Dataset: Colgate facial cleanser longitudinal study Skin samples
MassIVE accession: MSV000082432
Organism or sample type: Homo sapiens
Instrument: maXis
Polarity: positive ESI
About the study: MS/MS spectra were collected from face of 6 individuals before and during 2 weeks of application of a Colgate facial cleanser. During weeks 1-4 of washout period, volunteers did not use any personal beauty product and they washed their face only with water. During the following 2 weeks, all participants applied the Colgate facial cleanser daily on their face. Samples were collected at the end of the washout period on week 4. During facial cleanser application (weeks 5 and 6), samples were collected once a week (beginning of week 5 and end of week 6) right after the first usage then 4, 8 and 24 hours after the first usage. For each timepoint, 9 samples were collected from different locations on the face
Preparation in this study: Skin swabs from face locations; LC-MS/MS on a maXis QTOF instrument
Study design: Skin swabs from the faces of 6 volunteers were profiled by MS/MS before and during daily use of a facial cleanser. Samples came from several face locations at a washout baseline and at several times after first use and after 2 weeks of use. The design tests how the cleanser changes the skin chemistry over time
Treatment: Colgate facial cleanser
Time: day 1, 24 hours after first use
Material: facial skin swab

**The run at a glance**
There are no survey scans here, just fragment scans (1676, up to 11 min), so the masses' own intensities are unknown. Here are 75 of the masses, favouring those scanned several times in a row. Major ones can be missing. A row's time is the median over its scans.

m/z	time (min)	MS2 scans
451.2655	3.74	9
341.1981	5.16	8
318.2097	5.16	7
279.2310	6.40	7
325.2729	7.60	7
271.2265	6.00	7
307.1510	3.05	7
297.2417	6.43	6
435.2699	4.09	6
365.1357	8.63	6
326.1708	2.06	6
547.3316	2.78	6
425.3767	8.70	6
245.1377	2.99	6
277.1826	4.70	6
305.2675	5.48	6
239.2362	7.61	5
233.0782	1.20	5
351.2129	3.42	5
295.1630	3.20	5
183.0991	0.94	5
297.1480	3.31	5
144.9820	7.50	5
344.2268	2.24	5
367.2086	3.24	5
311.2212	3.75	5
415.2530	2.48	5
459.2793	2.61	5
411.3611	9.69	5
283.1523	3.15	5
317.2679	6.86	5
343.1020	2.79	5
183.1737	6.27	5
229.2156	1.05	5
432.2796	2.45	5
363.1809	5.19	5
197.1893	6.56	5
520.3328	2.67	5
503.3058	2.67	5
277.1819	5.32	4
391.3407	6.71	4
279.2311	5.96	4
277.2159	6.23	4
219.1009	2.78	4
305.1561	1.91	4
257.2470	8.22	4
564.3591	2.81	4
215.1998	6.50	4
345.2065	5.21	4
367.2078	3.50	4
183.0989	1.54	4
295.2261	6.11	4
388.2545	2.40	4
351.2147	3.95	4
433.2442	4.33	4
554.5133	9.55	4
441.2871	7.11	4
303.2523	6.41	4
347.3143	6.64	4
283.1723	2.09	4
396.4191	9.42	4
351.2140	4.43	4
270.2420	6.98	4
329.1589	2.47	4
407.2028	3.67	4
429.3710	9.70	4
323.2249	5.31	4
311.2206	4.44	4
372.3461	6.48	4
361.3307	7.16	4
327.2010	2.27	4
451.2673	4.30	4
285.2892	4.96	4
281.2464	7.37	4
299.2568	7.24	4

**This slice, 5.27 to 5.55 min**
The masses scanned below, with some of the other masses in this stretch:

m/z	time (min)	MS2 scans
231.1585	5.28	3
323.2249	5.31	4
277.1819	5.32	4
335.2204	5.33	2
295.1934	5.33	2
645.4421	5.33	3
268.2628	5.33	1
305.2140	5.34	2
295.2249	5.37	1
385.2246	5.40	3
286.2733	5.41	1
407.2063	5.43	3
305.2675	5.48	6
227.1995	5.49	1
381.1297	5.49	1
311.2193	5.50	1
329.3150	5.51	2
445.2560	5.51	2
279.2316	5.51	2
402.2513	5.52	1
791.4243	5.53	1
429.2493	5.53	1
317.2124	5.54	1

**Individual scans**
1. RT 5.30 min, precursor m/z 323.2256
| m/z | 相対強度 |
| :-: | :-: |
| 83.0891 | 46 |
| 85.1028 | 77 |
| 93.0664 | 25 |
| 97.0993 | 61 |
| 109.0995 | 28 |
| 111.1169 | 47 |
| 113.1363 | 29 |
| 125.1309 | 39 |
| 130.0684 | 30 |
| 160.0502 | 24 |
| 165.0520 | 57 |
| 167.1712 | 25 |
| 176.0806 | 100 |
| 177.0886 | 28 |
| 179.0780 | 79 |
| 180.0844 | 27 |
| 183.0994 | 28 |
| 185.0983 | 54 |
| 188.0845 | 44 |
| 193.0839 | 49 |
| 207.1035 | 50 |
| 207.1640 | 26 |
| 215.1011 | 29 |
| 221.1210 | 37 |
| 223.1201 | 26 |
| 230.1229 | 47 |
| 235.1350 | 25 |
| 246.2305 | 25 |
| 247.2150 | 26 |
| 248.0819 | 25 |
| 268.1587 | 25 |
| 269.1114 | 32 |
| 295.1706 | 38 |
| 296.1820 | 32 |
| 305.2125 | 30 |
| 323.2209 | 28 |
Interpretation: Small ions: 111.1169 C8H15+. Formula: undetermined. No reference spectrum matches.

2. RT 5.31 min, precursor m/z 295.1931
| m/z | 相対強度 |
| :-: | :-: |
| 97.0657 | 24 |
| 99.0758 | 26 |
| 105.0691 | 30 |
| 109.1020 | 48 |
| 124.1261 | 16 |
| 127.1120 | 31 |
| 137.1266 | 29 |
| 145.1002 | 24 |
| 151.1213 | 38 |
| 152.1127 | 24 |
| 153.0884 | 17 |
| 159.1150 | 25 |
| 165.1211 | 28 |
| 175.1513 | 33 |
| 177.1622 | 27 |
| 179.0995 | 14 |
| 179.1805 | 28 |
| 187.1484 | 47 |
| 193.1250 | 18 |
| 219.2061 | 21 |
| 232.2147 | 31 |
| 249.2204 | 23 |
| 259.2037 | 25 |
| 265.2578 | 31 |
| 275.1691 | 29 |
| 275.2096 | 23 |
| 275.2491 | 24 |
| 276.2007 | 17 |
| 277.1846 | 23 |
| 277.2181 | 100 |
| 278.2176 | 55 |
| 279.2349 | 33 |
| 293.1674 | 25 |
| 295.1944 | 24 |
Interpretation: Ion formula probably C14H31O4S+. This ion alone may not settle the call. Much of the strong signal is not assigned to this ion.

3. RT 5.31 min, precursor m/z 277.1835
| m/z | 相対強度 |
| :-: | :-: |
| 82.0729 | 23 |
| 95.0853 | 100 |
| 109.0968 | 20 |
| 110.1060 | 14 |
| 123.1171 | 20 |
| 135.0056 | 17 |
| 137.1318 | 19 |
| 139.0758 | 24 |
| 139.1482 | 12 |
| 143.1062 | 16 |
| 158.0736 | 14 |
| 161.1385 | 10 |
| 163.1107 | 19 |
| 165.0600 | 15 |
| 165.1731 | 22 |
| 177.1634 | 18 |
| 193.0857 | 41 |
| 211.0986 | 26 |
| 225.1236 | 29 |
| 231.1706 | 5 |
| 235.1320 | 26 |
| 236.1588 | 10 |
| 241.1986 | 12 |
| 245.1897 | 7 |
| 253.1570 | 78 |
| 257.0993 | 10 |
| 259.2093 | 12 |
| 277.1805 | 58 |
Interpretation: Ion formula probably C14H29O3S+. A better scan would help confirm this. Much of the strong signal is not assigned to this ion.

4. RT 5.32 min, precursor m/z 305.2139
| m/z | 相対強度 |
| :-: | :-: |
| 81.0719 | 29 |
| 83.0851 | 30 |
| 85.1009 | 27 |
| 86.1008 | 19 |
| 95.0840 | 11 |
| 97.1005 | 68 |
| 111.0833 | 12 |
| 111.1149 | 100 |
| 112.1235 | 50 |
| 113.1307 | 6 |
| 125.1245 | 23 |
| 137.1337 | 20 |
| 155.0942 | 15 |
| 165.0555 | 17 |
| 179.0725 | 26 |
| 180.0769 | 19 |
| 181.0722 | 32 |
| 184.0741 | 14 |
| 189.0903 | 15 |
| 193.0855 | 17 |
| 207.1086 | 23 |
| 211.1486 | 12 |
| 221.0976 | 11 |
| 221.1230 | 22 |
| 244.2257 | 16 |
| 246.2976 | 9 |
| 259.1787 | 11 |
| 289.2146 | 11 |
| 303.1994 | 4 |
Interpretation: Ion formula probably C16H33O3S+. A better scan would help confirm this. Much of the strong signal is not assigned to this ion.

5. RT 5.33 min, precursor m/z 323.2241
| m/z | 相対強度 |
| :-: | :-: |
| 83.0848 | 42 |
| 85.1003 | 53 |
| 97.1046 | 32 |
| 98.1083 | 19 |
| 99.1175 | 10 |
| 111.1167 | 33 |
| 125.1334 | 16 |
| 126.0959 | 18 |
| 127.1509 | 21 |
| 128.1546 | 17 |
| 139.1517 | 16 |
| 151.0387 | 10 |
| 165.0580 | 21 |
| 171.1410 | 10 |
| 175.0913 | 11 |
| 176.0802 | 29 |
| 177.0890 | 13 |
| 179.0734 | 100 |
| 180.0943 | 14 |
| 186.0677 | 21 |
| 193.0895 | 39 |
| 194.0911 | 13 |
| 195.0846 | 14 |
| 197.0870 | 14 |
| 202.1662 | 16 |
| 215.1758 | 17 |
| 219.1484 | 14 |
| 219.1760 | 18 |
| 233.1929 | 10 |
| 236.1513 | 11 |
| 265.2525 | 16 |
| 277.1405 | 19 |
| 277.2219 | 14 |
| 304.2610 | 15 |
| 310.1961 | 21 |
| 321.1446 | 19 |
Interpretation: Small ions: 125.1334 C9H17+, 111.1167 C8H15+, 99.1175 C7H15+, 85.1003 C6H13+, 83.0848 C6H11+. Ranked ion formulas (unconfirmed): C16H35O4S+ 0.22. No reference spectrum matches.

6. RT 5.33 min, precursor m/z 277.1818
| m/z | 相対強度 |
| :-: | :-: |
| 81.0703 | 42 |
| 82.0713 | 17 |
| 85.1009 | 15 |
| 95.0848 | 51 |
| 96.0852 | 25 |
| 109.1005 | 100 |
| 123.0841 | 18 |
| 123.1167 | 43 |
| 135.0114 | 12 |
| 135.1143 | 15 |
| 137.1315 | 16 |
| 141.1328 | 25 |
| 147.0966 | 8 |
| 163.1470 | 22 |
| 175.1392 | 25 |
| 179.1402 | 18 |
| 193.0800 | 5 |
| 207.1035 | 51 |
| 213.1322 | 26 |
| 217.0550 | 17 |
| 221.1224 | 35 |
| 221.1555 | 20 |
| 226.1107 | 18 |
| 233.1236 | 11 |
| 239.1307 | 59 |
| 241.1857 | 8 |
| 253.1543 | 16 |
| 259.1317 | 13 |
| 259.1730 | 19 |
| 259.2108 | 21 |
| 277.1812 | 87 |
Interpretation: Ion formula probably C14H29O3S+. A better scan would help confirm this. Estimated probability 0.90.
Assigned peaks:
  277.1812: C14H29O3S+ precursor
  259.1730: C14H27O2S+
  221.1555: C11H25O2S+
  207.1035: C9H19O3S+
  163.1470: C12H19+
  137.1315: C10H17+
  135.0114: C4H7O3S+
  123.1167: C9H15+
  109.1005: C8H13+
  95.0848: C7H11+
  85.1009: C6H13+
  81.0703: C6H9+

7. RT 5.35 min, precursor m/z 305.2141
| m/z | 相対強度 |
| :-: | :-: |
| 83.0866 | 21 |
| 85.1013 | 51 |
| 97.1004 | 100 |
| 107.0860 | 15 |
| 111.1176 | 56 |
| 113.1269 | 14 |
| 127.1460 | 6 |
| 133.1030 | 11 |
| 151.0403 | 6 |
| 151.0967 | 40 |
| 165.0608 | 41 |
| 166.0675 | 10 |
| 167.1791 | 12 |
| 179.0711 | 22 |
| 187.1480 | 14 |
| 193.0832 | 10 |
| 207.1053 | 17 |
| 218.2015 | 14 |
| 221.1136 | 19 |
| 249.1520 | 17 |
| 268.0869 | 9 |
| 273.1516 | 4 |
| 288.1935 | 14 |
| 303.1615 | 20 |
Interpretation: Ion formula probably C16H33O3S+. A better scan would help confirm this. Estimated probability 0.77.
Assigned peaks:
  249.1520: C12H25O3S+
  207.1053: C9H19O3S+
  187.1480: C14H19+
  167.1791: C12H23+
  111.1176: C8H15+
  107.0860: C8H11+
  97.1004: C7H13+
  85.1013: C6H13+
  83.0866: C6H11+

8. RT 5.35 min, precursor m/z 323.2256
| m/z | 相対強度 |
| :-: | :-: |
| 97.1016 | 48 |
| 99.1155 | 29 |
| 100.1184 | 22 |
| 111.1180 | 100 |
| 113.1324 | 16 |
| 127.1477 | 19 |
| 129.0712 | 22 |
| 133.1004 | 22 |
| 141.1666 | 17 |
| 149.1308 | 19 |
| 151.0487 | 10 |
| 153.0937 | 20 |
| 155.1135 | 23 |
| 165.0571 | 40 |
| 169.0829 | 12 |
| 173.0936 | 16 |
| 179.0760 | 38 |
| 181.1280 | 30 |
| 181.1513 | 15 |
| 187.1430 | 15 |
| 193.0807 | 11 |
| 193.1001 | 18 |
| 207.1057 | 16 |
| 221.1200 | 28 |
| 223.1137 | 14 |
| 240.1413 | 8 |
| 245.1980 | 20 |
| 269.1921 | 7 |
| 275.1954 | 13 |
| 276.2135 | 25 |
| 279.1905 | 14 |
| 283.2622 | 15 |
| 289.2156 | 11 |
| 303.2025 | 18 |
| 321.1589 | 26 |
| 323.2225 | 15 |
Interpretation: Small ions: 127.1477 C9H19+, 113.1324 C8H17+, 99.1155 C7H15+, 97.1016 C7H13+. Formula: undetermined. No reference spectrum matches.

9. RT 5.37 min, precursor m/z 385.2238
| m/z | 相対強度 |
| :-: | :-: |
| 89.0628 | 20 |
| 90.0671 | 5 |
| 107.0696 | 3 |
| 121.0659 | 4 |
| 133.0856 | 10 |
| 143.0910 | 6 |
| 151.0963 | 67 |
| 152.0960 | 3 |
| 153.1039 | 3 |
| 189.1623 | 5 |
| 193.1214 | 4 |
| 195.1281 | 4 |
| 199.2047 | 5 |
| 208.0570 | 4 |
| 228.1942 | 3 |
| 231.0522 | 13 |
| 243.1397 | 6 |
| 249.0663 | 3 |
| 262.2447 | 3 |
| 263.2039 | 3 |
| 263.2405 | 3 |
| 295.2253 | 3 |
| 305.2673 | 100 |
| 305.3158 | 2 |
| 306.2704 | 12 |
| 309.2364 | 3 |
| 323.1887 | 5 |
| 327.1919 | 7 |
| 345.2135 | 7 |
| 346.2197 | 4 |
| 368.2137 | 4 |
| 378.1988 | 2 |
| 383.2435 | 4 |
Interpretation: Tentatively 2-[2-(2-undecoxyethoxy)ethoxy]ethyl hydrogen sulfate, CCCCCCCCCCCOCCOCCOCCOS(=O)(=O)O or a related isomer (C17H36O7S, [M+H]+). Estimated probability 0.58. Class: Organic sulfuric acids and derivatives.
Assigned peaks:
  323.1887: C15H31O5S+
  305.2673: C17H37O4+
  231.0522: C6H15O7S+
  199.2047: C13H27O+
  189.1623: C14H21+
  151.0963: C6H15O4+
  133.0856: C6H13O3+

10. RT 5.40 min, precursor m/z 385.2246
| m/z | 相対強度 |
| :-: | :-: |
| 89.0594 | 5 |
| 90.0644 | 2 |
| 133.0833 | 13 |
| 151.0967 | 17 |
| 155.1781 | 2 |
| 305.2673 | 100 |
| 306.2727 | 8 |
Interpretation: Tentatively 2-[2-(2-undecoxyethoxy)ethoxy]ethyl hydrogen sulfate, CCCCCCCCCCCOCCOCCOCCOS(=O)(=O)O or a related isomer (C17H36O7S, [M+H]+). Estimated probability 0.62. Class: Organic sulfuric acids and derivatives.
Assigned peaks:
  305.2673: C17H37O4+
  151.0967: C6H15O4+
  89.0594: C4H9O2+

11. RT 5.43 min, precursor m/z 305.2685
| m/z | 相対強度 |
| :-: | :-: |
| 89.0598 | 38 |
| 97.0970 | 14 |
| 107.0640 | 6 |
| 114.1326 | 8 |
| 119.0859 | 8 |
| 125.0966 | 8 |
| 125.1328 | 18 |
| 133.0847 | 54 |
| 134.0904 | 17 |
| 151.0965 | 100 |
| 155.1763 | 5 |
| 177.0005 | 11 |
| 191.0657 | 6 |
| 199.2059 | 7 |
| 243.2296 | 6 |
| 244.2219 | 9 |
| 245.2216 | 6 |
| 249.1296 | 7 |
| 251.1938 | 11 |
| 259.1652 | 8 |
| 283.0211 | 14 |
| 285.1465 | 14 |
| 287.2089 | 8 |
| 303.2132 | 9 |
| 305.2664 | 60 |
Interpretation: Ion C17H37O4+, likely [M+H]+ of C17H36O4; structure open. A better scan would help confirm this. Estimated probability 0.88.
Assigned peaks:
  305.2664: C17H37O4+ precursor
  243.2296: C15H31O2+
  199.2059: C13H27O+
  151.0965: C6H15O4+
  125.1328: C9H17+
  125.0966: C8H13O+
  119.0859: C9H11+
Candidates for C17H36O4 [M+H]+, with the chance of each:
  2-[2-(2-undecoxyethoxy)ethoxy]ethanol, CCCCCCCCCCCOCCOCCOCCO, p=24%
  2-[2-[2-(3-methyldecoxy)ethoxy]ethoxy]ethanol, CCCCCCCC(C)CCOCCOCCOCCO, p=6%
  2-[2-[2-(2-methyldecoxy)ethoxy]ethoxy]ethanol, CCCCCCCCC(C)COCCOCCOCCO, p=3%
  something else, p=67%

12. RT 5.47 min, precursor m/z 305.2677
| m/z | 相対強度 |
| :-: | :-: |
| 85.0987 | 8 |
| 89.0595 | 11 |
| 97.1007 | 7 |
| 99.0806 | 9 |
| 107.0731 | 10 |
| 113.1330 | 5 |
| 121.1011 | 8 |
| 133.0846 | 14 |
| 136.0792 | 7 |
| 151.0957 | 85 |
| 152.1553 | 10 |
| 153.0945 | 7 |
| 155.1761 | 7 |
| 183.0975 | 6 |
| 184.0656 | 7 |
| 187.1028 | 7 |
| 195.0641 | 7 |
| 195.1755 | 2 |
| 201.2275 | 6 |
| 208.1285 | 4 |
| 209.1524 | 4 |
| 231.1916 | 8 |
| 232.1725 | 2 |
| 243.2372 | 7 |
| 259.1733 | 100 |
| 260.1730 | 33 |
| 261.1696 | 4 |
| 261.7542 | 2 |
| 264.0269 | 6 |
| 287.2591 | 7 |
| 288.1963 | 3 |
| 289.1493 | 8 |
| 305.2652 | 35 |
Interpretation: Ion C17H37O4+, likely [M+H]+ of C17H36O4; structure open.

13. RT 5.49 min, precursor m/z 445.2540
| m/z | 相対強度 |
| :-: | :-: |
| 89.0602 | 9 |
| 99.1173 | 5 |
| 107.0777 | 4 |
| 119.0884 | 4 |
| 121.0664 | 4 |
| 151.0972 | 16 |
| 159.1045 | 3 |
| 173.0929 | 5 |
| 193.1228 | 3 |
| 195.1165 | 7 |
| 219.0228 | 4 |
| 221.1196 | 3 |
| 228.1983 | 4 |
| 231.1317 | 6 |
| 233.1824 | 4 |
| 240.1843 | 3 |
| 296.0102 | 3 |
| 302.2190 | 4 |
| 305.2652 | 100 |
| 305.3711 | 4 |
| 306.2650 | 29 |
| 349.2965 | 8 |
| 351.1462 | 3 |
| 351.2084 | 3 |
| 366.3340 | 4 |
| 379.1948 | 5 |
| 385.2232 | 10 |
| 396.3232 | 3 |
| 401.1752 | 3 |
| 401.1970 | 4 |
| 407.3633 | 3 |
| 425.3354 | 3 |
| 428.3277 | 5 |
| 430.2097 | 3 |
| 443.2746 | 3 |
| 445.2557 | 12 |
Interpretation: Small ions: 99.1173 C7H15+, 89.0602 C4H9O2+. Formula: undetermined. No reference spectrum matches.

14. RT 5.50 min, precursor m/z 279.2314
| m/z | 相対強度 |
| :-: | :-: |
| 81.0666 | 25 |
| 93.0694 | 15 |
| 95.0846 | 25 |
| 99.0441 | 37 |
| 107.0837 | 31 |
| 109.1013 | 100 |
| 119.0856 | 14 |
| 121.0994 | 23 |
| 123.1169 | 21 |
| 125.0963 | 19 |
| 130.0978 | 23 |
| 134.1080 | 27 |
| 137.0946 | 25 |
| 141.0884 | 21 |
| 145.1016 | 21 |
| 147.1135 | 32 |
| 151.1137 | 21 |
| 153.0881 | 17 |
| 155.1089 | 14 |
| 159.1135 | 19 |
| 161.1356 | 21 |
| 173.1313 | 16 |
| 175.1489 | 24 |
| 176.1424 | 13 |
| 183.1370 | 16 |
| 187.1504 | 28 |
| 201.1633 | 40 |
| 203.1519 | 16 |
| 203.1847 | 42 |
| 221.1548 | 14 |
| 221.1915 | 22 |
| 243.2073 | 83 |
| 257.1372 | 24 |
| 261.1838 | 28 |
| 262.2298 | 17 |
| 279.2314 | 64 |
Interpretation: The ion is C18H31O2+.

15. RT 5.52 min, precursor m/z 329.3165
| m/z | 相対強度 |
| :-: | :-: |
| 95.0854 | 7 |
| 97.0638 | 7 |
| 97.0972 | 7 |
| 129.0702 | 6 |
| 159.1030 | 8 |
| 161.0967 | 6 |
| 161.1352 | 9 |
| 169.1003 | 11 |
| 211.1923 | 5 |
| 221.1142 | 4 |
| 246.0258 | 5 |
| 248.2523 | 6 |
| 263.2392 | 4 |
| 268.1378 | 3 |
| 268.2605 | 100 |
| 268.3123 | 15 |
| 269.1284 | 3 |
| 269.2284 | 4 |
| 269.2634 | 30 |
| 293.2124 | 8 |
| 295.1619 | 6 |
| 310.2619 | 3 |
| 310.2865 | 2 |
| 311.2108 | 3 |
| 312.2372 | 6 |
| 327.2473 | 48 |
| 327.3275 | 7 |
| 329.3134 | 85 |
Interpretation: The ion is C19H41N2O2+. A better scan would help confirm this. Much of the strong signal is not assigned to this ion.

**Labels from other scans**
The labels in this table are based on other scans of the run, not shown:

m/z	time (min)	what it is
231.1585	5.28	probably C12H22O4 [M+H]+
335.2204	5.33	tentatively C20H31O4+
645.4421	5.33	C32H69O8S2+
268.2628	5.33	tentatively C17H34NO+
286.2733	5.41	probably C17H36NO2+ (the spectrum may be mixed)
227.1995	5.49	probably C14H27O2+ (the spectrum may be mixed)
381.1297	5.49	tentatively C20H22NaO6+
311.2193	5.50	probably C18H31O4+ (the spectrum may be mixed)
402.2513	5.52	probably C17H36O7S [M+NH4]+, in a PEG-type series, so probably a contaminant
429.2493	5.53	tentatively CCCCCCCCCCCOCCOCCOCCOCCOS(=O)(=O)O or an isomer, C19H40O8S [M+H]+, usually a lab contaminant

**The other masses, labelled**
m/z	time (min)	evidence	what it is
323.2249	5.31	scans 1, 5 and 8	unknown
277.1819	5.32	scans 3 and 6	tentatively C14H29O3S+ (the spectrum may be mixed)
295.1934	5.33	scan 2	tentatively C14H31O4S+ (the spectrum may be mixed)
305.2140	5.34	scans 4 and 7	tentatively C16H33O3S+ (the spectrum may be mixed)
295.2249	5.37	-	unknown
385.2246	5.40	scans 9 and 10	tentatively 2-[2-(2-undecoxyethoxy)ethoxy]ethyl hydrogen sulfate or an isomer, C17H36O7S [M+H]+, usually a lab contaminant
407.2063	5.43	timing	probably [M+Na]+ of the molecule that gives 385.2246 (C17H36O7S), usually a lab contaminant
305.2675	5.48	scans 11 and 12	probably C17H36O4 [M+H]+
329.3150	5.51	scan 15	probably C19H41N2O2+ (the spectrum may be mixed)
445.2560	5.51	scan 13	unknown
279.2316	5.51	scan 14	probably C18H31O2+
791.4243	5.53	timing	probably [2M+Na]+ of the molecule that gives 402.2513 (C17H36O7S), in a PEG-type series, so probably a contaminant
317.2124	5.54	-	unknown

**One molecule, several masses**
- At 5.40 min, 2 masses probably come from one molecule, tentatively 2-[2-(2-undecoxyethoxy)ethoxy]ethyl hydrogen sulfate or an isomer (C17H36O7S), usually a lab contaminant: 385.2246 [M+H]+ and 407.2063 [M+Na]+.
- At 5.52 min, 2 masses probably come from one molecule, C17H36O7S, in a PEG-type series, so probably a contaminant: 402.2513 [M+NH4]+ and 791.4243 [2M+Na]+.